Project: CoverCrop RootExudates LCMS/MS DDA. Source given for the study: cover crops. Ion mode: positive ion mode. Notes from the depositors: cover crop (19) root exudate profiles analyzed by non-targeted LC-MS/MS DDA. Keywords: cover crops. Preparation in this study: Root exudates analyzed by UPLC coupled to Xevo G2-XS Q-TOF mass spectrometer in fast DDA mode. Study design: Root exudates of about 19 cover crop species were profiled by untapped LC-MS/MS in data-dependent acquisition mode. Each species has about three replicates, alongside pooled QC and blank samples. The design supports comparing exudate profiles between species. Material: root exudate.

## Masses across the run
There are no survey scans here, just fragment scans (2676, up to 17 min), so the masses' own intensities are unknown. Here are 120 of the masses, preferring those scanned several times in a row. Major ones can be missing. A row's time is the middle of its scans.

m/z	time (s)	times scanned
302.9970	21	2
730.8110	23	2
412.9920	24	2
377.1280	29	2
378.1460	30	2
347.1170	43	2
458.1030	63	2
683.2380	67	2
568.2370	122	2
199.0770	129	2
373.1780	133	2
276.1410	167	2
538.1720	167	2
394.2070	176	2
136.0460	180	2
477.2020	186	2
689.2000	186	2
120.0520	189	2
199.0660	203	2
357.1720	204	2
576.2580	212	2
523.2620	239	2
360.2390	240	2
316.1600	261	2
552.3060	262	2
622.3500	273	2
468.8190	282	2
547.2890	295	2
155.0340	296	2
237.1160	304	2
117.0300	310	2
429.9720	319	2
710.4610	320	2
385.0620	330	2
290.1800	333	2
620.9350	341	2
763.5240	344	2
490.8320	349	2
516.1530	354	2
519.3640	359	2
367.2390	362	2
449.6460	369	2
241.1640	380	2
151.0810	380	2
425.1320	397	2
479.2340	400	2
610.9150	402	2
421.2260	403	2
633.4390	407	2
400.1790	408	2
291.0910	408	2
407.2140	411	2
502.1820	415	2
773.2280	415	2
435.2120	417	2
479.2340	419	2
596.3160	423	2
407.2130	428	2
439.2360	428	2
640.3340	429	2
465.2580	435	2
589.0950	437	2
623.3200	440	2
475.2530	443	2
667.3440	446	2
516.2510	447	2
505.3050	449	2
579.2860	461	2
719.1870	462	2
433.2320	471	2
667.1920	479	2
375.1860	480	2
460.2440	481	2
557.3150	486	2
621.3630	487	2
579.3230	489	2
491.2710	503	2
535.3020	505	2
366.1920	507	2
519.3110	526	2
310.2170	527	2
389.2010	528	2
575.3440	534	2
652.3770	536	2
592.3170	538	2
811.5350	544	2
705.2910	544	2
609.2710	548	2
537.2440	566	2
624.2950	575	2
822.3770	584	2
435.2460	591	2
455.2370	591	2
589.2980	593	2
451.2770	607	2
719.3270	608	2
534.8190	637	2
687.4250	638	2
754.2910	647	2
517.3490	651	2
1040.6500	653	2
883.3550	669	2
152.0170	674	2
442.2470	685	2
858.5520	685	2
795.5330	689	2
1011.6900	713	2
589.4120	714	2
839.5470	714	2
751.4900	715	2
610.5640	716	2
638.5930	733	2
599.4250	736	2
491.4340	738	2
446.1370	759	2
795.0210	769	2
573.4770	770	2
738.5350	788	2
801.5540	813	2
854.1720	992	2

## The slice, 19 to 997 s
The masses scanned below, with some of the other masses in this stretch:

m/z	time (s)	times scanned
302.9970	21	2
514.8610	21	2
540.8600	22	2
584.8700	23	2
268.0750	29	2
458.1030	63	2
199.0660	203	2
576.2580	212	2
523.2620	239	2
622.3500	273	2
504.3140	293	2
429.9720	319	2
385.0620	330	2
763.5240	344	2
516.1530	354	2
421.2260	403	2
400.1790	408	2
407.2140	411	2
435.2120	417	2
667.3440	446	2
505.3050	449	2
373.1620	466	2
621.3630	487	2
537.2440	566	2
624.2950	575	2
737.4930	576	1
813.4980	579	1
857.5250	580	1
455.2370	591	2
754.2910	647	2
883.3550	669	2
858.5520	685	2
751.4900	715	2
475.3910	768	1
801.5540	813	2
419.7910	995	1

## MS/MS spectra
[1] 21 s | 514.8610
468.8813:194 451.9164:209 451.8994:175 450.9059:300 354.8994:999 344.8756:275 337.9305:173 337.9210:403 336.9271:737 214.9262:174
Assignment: Reads as inorganic or metal-containing ion. (p = 0.65)

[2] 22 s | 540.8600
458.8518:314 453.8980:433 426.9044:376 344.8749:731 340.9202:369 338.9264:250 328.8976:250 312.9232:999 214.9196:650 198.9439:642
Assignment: Reads as inorganic or metal-containing ion. (p = 0.65)

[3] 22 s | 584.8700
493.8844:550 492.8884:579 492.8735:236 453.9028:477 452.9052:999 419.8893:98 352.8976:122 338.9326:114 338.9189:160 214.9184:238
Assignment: Reads as inorganic or metal-containing ion. (p = 0.65)

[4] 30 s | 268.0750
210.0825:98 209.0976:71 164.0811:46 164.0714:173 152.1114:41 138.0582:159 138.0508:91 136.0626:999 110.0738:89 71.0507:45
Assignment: Best ion formula, uncertain: C11H14N3O3S+. (p = 0.68).
Assigned peaks:
71.0507 C4H7O+
164.0714 C9H10NO2+
164.0811 C8H10N3O+

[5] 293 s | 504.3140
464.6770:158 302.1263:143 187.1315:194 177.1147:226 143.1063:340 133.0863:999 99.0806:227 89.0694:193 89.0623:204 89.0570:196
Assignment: Best ion formula, uncertain: C25H46NO9+. (p = 0.56).
Assigned peaks:
99.0806 C6H11O+
133.0863 C6H13O3+
143.1063 C8H15O2+
187.1315 C10H19O3+
302.1263 C13H20NO7+
Candidates for C25H45NO9 [M+H]+, with the chance of each:
Pederin, C=C1CC(OC)(C(O)C(=O)NC(OC)C2CC(O)C(C)(C)C(CC(COC)OC)O2)OC(C)C1C, p=0.47
other, p=0.53

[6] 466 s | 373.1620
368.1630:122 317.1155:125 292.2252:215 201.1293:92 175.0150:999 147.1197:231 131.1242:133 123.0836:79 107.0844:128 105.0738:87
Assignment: Best ion formula, uncertain: C19H26NaO6+. (p = 0.57).
Assigned peaks:
201.1293 C14H17O+
Candidates for C19H26O6 [M+Na]+, with the chance of each:
calonectrin, CC(=O)OCC12CCC(C)=CC1OC1C(OC(C)=O)CC2(C)C12CO2, p=0.10
Diacetylverrucarol, CC(=O)OCC12CCC(C)=CC1OC1CC(OC(C)=O)C2(C)C12CO2, p=0.07
CC=CC(=O)OCC12CCC(C)=CC1OC1C(O)C(O)C2(C)C12CO2, p=0.03
other, p=0.80

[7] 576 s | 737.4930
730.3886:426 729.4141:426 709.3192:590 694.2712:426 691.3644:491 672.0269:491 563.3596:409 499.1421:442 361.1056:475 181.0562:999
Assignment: Best ion formula, uncertain: C38H71O13+. What was isolated is the M+2 isotope of that ion.

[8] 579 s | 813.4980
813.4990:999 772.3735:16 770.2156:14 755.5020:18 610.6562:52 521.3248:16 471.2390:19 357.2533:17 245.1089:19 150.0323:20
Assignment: Best ion formula, uncertain: C38H78KO15+. This ion alone may not settle the call.

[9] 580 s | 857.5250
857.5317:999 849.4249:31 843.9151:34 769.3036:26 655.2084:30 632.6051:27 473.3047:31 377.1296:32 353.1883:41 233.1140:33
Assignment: Best ion formula, uncertain: C40H82KO16+. This ion alone may not settle the call.

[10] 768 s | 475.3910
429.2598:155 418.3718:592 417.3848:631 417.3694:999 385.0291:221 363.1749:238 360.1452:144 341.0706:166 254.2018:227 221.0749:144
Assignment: [M+H]+ of C29H50N2O3; a weak lead is 1-phenyl-2-palmitoylamino-3-morpholino-1-propanol, CCCCCCCCCCCCCCCC(=O)NC(CN1CCOCC1)C(O)c1ccccc1 or something close to it. (p = 0.56).
Assigned peaks:
417.3694 C28H49O2+ (loss of CH2N2O)
417.3848 C27H49N2O+ (loss of C2H2O2)
418.3718 C27H48NO2+ (loss of C2H3NO)

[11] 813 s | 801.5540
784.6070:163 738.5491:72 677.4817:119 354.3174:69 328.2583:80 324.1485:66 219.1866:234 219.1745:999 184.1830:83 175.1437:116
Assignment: [M+NH4]+ of C48H69N3O6; best candidate, uncertain: Irganox 3114, CC(C)(C)c1cc(Cn2c(=O)n(Cc3cc(C(C)(C)C)c(O)c(C(C)(C)C)c3)c(=O)n(Cc3cc(C(C)(C)C)c(O)c(C(C)(C)C)c3)c2=O)cc(C(C)(C)C)c1O. (p = 0.52).
Assigned peaks:
175.1437 C8H19N2O2+
219.1745 C15H23O+
219.1866 C14H23N2+
324.1485 C22H18N3+
328.2583 C17H34N3O3+
354.3174 C25H40N+
677.4817 C43H65O6+

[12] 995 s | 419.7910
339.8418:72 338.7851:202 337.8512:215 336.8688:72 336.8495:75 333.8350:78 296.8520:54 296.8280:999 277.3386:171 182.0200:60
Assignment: Reads as inorganic or metal-containing ion. (p = 0.65)

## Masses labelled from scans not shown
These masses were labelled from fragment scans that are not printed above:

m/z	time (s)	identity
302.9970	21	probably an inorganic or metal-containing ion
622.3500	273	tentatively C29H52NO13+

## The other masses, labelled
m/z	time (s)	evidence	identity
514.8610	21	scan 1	probably an inorganic or metal-containing ion
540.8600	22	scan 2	probably an inorganic or metal-containing ion
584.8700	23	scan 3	probably an inorganic or metal-containing ion
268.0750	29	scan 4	tentatively C11H14N3O3S+
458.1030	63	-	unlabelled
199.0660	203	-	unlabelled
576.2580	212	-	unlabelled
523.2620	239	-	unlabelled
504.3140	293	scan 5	tentatively C25H46NO9+
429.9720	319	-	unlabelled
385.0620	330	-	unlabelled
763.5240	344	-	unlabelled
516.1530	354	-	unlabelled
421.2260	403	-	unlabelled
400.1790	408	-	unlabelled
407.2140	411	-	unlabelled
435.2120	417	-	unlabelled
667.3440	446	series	probably a PEG-type polymer or detergent, in a series with steps of C2H4O
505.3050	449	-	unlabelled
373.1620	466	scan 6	tentatively C19H26NaO6+
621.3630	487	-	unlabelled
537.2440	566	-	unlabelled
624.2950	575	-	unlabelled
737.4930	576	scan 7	perhaps an isotope peak of C38H71O13+
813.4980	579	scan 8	tentatively C38H78KO15+
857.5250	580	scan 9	tentatively C40H82KO16+
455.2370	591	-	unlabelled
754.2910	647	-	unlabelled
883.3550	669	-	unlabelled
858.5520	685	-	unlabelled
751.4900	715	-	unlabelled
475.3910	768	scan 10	tentatively 1-phenyl-2-palmitoylamino-3-morpholino-1-propanol or an isomer, C29H50N2O3 [M+H]+, often an added standard
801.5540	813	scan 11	tentatively Irganox 3114, C48H69N3O6 [M+NH4]+, usually a lab contaminant
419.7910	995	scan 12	probably an inorganic or metal-containing ion